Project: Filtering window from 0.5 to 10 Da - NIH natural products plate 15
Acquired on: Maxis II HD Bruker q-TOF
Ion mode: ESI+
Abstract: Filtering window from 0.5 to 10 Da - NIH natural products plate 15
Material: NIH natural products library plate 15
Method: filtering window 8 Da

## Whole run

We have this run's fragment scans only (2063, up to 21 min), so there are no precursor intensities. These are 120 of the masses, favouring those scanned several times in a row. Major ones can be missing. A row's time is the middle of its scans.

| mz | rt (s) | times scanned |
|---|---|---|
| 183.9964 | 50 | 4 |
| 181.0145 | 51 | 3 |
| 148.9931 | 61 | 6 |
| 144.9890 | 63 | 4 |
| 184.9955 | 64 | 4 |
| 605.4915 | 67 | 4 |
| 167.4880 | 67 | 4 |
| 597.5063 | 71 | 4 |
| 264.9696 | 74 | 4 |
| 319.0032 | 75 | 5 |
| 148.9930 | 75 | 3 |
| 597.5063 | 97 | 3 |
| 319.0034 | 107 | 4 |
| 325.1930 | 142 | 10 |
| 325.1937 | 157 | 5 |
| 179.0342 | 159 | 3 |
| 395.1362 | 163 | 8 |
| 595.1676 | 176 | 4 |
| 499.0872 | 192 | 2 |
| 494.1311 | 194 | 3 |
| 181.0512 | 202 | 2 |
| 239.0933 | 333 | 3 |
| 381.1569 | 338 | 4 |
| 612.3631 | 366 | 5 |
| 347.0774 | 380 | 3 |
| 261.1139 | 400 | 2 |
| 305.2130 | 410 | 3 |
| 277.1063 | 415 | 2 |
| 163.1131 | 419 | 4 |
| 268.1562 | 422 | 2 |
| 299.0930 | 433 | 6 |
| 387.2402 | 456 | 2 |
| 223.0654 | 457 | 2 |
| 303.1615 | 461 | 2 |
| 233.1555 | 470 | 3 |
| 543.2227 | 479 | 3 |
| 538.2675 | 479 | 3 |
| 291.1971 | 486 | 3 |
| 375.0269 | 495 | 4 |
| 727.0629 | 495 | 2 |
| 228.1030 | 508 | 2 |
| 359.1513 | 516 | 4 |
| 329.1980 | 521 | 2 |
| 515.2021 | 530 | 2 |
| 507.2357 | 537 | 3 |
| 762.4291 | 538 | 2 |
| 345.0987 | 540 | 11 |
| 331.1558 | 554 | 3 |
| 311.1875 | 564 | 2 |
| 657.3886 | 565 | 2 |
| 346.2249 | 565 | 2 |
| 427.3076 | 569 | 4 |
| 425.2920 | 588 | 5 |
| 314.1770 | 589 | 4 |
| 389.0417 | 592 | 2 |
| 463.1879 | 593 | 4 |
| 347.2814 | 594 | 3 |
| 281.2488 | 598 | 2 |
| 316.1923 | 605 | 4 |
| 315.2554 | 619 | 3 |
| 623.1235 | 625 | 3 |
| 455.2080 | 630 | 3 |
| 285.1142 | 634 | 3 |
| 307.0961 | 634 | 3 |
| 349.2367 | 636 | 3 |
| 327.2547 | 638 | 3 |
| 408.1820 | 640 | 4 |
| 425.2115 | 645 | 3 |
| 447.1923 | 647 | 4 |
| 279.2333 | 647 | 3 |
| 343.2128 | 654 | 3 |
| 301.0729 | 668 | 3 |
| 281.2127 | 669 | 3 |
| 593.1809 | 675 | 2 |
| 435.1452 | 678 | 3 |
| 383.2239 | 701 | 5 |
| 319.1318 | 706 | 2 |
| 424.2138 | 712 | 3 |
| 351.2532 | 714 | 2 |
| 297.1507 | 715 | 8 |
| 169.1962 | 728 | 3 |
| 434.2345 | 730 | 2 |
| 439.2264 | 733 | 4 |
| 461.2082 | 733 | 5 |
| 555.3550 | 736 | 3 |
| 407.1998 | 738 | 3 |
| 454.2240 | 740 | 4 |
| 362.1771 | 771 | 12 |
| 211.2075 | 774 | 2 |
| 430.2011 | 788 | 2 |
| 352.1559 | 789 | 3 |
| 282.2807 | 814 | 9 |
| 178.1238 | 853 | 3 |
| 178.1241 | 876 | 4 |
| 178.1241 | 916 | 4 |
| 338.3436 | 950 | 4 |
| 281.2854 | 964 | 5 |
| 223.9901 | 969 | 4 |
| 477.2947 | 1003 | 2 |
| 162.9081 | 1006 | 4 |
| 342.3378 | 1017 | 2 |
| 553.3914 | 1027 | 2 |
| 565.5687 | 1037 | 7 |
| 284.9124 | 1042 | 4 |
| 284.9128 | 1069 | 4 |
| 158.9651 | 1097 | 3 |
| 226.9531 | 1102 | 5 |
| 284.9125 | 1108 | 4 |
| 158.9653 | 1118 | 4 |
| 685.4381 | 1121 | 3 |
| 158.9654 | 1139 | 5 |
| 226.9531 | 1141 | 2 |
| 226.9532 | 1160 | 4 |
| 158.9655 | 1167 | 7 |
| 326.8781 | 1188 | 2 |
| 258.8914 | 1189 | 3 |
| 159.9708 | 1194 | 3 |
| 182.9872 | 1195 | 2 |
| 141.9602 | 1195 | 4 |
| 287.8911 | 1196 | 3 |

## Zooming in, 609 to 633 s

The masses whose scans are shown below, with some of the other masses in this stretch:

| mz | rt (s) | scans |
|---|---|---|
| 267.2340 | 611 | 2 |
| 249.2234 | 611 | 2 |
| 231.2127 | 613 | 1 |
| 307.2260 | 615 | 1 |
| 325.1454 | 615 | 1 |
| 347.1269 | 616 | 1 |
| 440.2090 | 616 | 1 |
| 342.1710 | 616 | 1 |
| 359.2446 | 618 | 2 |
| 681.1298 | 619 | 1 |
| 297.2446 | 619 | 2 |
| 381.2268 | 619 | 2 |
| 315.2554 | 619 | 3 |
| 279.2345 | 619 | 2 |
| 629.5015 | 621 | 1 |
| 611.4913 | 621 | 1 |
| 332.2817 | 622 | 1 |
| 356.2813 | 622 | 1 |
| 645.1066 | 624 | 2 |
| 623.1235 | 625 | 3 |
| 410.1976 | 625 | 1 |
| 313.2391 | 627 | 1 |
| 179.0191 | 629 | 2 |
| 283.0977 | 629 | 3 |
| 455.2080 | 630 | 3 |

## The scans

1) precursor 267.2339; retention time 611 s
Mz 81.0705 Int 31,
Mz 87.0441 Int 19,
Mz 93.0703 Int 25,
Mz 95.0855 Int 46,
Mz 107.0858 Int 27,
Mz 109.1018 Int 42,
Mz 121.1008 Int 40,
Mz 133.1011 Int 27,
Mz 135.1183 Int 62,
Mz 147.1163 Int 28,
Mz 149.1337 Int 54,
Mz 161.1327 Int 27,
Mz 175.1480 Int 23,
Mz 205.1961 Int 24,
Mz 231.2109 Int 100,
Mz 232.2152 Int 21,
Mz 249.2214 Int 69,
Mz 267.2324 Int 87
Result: Ion formula C17H31O2+; adduct and structure open.
Fragment ions:
- 81.0705: C6H9+ (C11H22O2 lost)
- 87.0441: C4H7O2+ (C13H24 lost)
- 93.0703: C7H9+ (C10H22O2 lost)
- 95.0855: C7H11+ (C10H20O2 lost)
- 107.0858: C8H11+ (C9H20O2 lost)
- 109.1018: C8H13+ (C9H18O2 lost)
- 121.1008: C9H13+ (C8H18O2 lost)
- 133.1011: C10H13+
- 149.1337: C11H17+ (C6H14O2 lost)
- 205.1961: C15H25+ (C2H6O2 lost)
- 231.2109: C17H27+ (2 H2O lost)
- 249.2214: C17H29O+ (H2O lost)
- 267.2324: C17H31O2+ (precursor)

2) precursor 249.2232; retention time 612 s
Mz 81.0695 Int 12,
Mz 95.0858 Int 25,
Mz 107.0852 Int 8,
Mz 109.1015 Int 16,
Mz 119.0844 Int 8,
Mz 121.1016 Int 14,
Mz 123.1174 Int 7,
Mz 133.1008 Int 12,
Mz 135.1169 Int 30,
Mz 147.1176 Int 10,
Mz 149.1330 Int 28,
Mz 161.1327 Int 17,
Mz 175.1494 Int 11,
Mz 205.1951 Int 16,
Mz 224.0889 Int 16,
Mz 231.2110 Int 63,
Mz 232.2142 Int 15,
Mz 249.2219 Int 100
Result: Ion formula C17H29O+; adduct and structure open.
Fragment ions:
- 81.0695: C6H9+ (C11H20O lost)
- 95.0858: C7H11+ (C10H18O lost)
- 107.0852: C8H11+ (C9H18O lost)
- 109.1015: C8H13+ (C9H16O lost)
- 121.1016: C9H13+ (C8H16O lost)
- 123.1174: C9H15+ (C8H14O lost)
- 133.1008: C10H13+ (C7H16O lost)
- 135.1169: C10H15+ (C7H14O lost)
- 147.1176: C11H15+ (C6H14O lost)
- 149.1330: C11H17+ (C6H12O lost)
- 161.1327: C12H17+ (C5H12O lost)
- 175.1494: C13H19+ (C4H10O lost)
- 205.1951: C15H25+ (C2H4O lost)
- 231.2110: C17H27+ (H2O lost)
- 249.2219: C17H29O+ (precursor)

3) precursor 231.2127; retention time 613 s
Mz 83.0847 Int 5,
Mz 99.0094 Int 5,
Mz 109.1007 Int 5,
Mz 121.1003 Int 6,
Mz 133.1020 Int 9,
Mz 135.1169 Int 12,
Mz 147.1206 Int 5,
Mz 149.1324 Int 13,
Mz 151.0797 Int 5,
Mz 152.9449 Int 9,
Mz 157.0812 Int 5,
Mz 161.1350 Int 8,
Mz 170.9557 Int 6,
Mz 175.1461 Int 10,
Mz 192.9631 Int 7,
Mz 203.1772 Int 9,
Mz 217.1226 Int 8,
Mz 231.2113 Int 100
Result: Tentative composition C17H27+.

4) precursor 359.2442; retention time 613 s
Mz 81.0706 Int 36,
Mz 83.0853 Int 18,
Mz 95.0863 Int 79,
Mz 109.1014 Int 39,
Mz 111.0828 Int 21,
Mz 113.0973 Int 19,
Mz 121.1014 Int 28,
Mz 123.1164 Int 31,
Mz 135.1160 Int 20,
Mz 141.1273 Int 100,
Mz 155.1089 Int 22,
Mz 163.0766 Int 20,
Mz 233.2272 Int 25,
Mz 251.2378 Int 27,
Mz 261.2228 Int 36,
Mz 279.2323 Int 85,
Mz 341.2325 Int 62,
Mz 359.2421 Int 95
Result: Ion formula C19H35O6+; adduct and structure open.
Fragment ions:
- 81.0706: C6H9+
- 83.0853: C6H11+
- 95.0863: C7H11+
- 109.1014: C8H13+
- 113.0973: C7H13O+
- 121.1014: C9H13+
- 123.1164: C9H15+
- 141.1273: C9H17O+
- 163.0766: C10H11O2+
- 233.2272: C17H29+ (C2H6O6 lost)
- 251.2378: C17H31O+ (C2H4O5 lost)
- 261.2228: C18H29O+
- 279.2323: C18H31O2+ (CH4O4 lost)
- 341.2325: C19H33O5+ (H2O lost)
- 359.2421: C19H35O6+ (precursor)

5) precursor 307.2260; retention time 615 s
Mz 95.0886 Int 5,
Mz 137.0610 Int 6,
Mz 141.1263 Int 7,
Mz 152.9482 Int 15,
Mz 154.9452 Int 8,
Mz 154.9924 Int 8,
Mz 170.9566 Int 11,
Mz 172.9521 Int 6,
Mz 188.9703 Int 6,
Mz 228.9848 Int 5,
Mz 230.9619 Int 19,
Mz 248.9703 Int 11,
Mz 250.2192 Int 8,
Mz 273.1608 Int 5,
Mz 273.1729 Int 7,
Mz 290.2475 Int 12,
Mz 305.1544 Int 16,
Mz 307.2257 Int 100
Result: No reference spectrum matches. No confident formula.

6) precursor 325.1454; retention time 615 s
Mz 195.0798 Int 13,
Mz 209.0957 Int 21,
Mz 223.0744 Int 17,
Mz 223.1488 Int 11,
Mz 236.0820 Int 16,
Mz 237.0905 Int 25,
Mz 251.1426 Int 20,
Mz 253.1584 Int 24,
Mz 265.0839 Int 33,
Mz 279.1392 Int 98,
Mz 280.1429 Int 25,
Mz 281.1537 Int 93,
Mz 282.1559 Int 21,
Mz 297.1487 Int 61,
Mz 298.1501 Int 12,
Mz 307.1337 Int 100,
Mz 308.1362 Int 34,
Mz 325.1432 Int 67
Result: Ion formula C20H21O4+; adduct and structure open.
Fragment ions:
- 195.0798: C14H11O+ (C6H10O3 lost)
- 209.0957: C15H13O+ (C5H8O3 lost)
- 223.0744: C15H11O2+ (C5H10O2 lost)
- 223.1488: C17H19+ (C3H2O4 lost)
- 237.0905: C16H13O2+ (C4H8O2 lost)
- 251.1426: C18H19O+ (C2H2O3 lost)
- 253.1584: C18H21O+ (C2O3 lost)
- 279.1392: C19H19O2+ (CH2O2 lost)
- 281.1537: C19H21O2+ (CO2 lost)
- 297.1487: C19H21O3+ (CO lost)
- 307.1337: C20H19O3+ (H2O lost)
- 325.1432: C20H21O4+ (precursor)

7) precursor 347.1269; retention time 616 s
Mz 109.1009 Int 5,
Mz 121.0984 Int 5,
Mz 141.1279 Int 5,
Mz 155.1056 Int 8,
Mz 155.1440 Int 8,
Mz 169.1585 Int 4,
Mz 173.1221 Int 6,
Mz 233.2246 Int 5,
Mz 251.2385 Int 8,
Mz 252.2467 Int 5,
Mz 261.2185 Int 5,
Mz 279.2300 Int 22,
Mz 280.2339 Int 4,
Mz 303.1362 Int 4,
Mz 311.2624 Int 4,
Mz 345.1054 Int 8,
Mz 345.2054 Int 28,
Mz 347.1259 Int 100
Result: Ion formula C20H20NaO4+; adduct and structure open. This ion alone may not settle the call.

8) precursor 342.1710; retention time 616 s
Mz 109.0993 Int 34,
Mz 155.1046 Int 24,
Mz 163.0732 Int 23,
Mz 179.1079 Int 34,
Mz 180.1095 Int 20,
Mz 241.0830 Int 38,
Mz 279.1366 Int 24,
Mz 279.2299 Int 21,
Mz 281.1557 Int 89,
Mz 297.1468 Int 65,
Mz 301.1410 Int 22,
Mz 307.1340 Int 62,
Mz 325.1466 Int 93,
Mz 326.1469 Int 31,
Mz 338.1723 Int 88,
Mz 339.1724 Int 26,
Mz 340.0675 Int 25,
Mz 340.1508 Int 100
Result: Tentative composition C20H24NO4+. Some main peaks are unassigned, so the spectrum may be mixed.

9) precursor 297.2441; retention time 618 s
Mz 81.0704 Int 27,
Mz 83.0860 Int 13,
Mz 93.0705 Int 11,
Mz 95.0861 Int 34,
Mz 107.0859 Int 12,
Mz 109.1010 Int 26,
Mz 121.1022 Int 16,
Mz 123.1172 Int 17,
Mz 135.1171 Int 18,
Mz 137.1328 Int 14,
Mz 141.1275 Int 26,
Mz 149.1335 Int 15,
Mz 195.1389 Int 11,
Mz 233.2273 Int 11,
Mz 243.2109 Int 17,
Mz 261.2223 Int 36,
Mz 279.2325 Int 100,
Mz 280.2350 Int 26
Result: Ion formula C18H33O3+; adduct and structure open.
Fragment ions:
- 81.0704: C6H9+
- 83.0860: C6H11+
- 93.0705: C7H9+
- 95.0861: C7H11+
- 107.0859: C8H11+ (C10H22O3 lost)
- 109.1010: C8H13+ (C10H20O3 lost)
- 121.1022: C9H13+ (C9H20O3 lost)
- 123.1172: C9H15+ (C9H18O3 lost)
- 135.1171: C10H15+ (C8H18O3 lost)
- 137.1328: C10H17+ (C8H16O3 lost)
- 141.1275: C9H17O+ (C9H16O2 lost)
- 149.1335: C11H17+ (C7H16O3 lost)
- 195.1389: C12H19O2+ (C6H14O lost)
- 233.2273: C17H29+ (CH2O2 + H2O lost)
- 243.2109: C18H27+ (3 H2O lost)
- 261.2223: C18H29O+ (2 H2O lost)
- 279.2325: C18H31O2+ (H2O lost)

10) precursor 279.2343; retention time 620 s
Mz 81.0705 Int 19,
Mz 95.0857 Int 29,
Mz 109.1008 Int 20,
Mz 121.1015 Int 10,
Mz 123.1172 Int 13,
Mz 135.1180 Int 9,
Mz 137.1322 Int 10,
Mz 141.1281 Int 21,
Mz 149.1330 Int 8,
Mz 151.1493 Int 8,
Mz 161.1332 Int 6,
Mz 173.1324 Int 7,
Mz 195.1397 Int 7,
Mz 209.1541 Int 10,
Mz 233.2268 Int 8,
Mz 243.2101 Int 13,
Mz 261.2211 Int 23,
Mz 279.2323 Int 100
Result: Ion formula C18H31O2+; adduct and structure open.
Fragment ions:
- 81.0705: C6H9+ (C12H22O2 lost)
- 95.0857: C7H11+ (C11H20O2 lost)
- 109.1008: C8H13+ (C10H18O2 lost)
- 121.1015: C9H13+ (C9H18O2 lost)
- 123.1172: C9H15+ (C9H16O2 lost)
- 135.1180: C10H15+ (C8H16O2 lost)
- 137.1322: C10H17+ (C8H14O2 lost)
- 141.1281: C9H17O+ (C9H14O lost)
- 149.1330: C11H17+ (C7H14O2 lost)
- 151.1493: C11H19+ (C7H12O2 lost)
- 161.1332: C12H17+ (C6H14O2 lost)
- 209.1541: C13H21O2+ (C5H10 lost)
- 233.2268: C17H29+ (CH2O2 lost)
- 243.2101: C18H27+ (2 H2O lost)
- 261.2211: C18H29O+ (H2O lost)
- 279.2323: C18H31O2+ (precursor)

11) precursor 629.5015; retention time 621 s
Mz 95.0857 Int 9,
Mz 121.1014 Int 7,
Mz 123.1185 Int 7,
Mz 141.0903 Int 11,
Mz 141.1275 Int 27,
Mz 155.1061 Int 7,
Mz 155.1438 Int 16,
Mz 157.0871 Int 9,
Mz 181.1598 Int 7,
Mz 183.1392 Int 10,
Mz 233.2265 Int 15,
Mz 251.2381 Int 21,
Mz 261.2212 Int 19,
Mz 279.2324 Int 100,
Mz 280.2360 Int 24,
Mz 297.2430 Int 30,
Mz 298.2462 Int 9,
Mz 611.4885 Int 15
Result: Ion formula C36H69O8+; adduct and structure open.
Fragment ions:
- 95.0857: C7H11+
- 121.1014: C9H13+
- 141.0903: C8H13O2+
- 141.1275: C9H17O+
- 155.1061: C9H15O2+
- 155.1438: C10H19O+
- 157.0871: C8H13O3+
- 181.1598: C12H21O+
- 183.1392: C11H19O2+
- 233.2265: C17H29+
- 251.2381: C17H31O+
- 261.2212: C18H29O+
- 279.2324: C18H31O2+
- 297.2430: C18H33O3+
- 611.4885: C36H67O7+ (H2O lost)

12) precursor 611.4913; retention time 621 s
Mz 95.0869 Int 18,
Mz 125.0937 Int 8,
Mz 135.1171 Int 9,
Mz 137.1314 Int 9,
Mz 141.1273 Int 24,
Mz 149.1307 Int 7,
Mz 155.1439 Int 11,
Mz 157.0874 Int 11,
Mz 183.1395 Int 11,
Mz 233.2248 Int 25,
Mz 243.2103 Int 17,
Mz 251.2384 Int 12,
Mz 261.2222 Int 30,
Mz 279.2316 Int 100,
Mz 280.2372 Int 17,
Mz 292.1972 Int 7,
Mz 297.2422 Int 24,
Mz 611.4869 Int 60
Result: Ion formula C36H67O7+; adduct and structure open. This ion alone may not settle the call.
Fragment ions:
- 135.1171: C10H15+
- 141.1273: C9H17O+
- 155.1439: C10H19O+
- 183.1395: C11H19O2+
- 243.2103: C18H27+
- 251.2384: C17H31O+
- 261.2222: C18H29O+
- 279.2316: C18H31O2+
- 297.2422: C18H33O3+
- 611.4869: C36H67O7+ (precursor)

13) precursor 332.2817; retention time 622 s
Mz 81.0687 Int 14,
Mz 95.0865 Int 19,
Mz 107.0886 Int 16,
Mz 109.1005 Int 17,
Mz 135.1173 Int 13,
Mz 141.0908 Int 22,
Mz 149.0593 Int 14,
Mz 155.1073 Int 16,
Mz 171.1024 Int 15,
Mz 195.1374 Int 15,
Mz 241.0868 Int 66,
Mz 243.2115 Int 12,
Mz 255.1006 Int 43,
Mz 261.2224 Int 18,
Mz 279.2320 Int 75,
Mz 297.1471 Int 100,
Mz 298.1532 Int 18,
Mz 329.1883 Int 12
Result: Ion C18H38NO4+, likely [M+NH4]+ of C18H34O4; structure open. Some main peaks are unassigned, so the spectrum may be mixed.

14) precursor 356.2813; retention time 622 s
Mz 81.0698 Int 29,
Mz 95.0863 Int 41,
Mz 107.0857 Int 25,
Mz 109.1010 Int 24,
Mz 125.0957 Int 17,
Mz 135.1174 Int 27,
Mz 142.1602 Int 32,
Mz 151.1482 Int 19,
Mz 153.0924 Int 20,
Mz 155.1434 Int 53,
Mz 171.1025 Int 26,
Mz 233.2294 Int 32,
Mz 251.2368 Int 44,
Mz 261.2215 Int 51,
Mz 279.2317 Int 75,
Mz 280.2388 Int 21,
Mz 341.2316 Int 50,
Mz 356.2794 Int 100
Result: Tentative composition C20H38NO4+.
Fragment ions:
- 81.0698: C6H9+
- 95.0863: C7H11+
- 107.0857: C8H11+
- 109.1010: C8H13+
- 125.0957: C8H13O+
- 135.1174: C10H15+
- 142.1602: C9H20N+
- 151.1482: C11H19+
- 155.1434: C10H19O+
- 171.1025: C9H15O3+ (C11H23NO lost)
- 251.2368: C17H31O+ (C3H7NO3 lost)
- 261.2215: C18H29O+
- 279.2317: C18H31O2+ (C2H7NO2 lost)
- 356.2794: C20H38NO4+ (precursor)

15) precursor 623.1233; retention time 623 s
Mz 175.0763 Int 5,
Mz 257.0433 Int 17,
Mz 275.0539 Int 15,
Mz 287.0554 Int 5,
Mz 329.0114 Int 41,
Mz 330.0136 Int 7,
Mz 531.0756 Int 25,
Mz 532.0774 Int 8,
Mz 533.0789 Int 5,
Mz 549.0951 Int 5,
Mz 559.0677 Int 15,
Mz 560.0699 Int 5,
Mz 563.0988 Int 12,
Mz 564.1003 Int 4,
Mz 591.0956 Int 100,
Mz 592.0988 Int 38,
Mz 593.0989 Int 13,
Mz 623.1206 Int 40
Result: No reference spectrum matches. No confident formula. Neutral losses: CH4O to 591.0956, C2H4O2 to 563.0988.

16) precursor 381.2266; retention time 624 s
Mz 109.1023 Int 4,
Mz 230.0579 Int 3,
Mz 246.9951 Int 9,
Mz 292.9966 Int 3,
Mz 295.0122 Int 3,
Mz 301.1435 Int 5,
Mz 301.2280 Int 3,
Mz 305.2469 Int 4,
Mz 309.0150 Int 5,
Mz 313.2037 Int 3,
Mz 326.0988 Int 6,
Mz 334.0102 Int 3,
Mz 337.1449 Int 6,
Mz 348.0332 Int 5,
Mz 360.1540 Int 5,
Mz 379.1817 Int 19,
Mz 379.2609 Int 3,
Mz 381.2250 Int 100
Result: Tentative composition C19H34NaO6+. This ion alone may not settle the call.

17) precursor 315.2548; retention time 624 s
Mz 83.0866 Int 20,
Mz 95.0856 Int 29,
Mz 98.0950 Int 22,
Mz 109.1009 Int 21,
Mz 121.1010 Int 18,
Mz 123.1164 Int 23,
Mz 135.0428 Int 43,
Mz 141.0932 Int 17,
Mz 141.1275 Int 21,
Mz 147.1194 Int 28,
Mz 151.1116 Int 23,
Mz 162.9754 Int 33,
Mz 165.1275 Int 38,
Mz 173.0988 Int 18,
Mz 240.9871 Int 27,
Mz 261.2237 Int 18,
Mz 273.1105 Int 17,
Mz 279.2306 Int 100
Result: Appears at about the same time as scan 13, and together they fit one molecule, C18H34O4, as [M+NH4]+ there and [M+H]+ here. Going by this scan only: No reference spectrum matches. No confident formula. Neutral losses: 3 H2O to 261.2237. Fragments with one fitting formula: 123.1164 C9H15+, 109.1009 C8H13+, 95.0856 C7H11+, 83.0866 C6H11+.

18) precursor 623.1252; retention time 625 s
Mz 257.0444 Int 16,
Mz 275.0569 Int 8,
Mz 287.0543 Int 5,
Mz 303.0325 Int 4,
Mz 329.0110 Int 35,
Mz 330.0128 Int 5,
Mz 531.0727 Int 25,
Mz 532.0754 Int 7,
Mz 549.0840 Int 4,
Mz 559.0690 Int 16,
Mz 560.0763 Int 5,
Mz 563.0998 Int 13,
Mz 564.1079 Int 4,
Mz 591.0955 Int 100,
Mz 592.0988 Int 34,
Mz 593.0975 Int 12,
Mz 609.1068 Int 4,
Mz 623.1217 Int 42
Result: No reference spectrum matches. No confident formula. Neutral losses: CH4O to 591.0955, C2H4O2 to 563.0998.

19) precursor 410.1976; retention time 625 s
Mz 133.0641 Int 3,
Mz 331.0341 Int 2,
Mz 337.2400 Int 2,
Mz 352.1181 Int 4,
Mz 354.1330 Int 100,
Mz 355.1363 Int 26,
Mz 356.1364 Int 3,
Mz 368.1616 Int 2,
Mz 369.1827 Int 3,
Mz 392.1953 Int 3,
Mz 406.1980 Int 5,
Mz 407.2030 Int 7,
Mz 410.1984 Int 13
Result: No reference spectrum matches. Formula candidates: C24H28NO5+ 0.22. Neutral losses: C4H8 to 354.1330.

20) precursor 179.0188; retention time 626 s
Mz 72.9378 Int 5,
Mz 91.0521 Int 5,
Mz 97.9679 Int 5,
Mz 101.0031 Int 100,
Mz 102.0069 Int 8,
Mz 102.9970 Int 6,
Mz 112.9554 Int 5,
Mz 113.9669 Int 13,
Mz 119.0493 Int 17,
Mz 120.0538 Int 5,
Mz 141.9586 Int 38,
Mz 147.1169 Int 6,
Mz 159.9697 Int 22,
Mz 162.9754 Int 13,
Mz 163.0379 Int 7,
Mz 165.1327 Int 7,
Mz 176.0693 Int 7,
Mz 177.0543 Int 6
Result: Tentative composition C4H12NaO2S2+. This scan alone may not settle the call.

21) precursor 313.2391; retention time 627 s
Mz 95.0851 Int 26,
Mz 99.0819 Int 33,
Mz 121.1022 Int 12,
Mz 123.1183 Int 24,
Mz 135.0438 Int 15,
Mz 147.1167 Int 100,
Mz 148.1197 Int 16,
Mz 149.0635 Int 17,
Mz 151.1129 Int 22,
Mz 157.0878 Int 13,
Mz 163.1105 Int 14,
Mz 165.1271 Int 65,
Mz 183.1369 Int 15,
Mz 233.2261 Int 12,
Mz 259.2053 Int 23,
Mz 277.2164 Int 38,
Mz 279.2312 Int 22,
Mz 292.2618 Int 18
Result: Ion formula C18H33O4+; adduct and structure open.
Fragment ions:
- 95.0851: C7H11+
- 121.1022: C9H13+ (C9H20O4 lost)
- 135.0438: C8H7O2+
- 147.1167: C11H15+
- 151.1129: C10H15O+ (C8H18O3 lost)
- 165.1271: C11H17O+ (C7H16O3 lost)
- 233.2261: C17H29+ (CH4O4 lost)
- 259.2053: C18H27O+ (3 H2O lost)
- 277.2164: C18H29O2+ (2 H2O lost)

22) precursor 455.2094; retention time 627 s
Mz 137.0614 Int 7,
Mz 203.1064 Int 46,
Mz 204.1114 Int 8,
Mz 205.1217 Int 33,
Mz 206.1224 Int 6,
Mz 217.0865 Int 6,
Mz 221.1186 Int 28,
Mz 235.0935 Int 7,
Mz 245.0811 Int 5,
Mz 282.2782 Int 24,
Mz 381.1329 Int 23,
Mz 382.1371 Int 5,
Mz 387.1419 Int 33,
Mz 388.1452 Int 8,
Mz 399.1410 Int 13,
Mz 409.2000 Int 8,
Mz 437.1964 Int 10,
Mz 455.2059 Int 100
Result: Ion C26H31O7+, likely [M+H]+ of C26H30O7; structure open. This scan alone may not settle the call.
Fragment ions:
- 203.1064: C13H15O2+
- 205.1217: C13H17O2+
- 217.0865: C13H13O3+
- 221.1186: C13H17O3+
- 245.0811: C14H13O4+
- 381.1329: C22H21O6+ (C4H10O lost)
- 409.2000: C25H29O5+ (CH2O2 lost)
- 437.1964: C26H29O6+ (H2O lost)
- 455.2059: C26H31O7+ (precursor)

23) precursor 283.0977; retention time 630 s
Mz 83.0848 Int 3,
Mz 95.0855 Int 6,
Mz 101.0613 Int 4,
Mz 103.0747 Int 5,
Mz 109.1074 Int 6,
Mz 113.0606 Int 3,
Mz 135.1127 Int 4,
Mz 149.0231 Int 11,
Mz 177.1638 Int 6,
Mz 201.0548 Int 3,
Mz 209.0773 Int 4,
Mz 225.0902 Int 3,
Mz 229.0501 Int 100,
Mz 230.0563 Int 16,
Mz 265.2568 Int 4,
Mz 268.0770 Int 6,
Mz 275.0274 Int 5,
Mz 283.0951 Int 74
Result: Ion formula C17H15O4+; adduct and structure open. Class: Coumarins and derivatives.
Fragment ions:
- 149.0231: C8H5O3+ (C9H10O lost)
- 229.0501: C13H9O4+ (C4H6 lost)
- 283.0951: C17H15O4+ (precursor)

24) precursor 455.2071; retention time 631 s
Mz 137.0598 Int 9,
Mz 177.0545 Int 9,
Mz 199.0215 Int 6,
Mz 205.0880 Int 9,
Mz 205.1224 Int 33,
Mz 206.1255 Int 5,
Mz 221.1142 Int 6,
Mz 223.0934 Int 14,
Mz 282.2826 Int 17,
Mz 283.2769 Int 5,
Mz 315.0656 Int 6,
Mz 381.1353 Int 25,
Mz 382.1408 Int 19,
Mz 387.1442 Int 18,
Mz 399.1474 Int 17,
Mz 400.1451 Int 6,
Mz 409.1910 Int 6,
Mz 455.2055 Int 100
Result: Ion formula C26H31O7+; adduct and structure open. This scan alone may not settle the call.

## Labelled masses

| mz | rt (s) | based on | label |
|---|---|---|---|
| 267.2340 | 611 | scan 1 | C17H31O2+ |
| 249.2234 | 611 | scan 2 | C17H29O+ |
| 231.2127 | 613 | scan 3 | tentatively C17H27+ |
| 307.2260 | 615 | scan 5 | no label |
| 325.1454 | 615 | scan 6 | C20H21O4+ |
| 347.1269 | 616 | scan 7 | probably C20H20NaO4+ |
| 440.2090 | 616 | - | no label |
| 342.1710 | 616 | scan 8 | tentatively C20H24NO4+ (the spectrum may be mixed) |
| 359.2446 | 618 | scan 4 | C19H35O6+ |
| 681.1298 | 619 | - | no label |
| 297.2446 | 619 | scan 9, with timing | probably [M+H-H2O]+ of the molecule that gives 332.2817 (C18H34O4) |
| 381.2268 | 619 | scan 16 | tentatively C19H34NaO6+ |
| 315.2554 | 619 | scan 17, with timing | probably [M+H]+ of the molecule that gives 332.2817 (C18H34O4) |
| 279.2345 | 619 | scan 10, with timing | probably [M+H-2H2O]+ of the molecule that gives 332.2817 (C18H34O4) |
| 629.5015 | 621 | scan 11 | C36H69O8+ |
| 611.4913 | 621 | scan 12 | probably C36H67O7+ |
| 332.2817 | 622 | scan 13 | probably C18H34O4 [M+NH4]+ (the spectrum may be mixed) |
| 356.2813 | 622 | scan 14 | tentatively C20H38NO4+ |
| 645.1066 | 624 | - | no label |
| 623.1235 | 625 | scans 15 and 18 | no label |
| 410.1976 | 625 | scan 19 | no label |
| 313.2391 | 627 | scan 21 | C18H33O4+ |
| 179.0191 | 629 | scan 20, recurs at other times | tentatively C4H12NaO2S2+ (perhaps background, or a peak's tail) |
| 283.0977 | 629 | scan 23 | C17H15O4+ |
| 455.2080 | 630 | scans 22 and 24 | probably C26H30O7 [M+H]+ |

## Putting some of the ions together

- At 622 s, 4 masses probably come from one molecule, C18H34O4: 332.2817 [M+NH4]+, 315.2554 [M+H]+, 297.2446 [M+H-H2O]+ and 279.2345 [M+H-2H2O]+.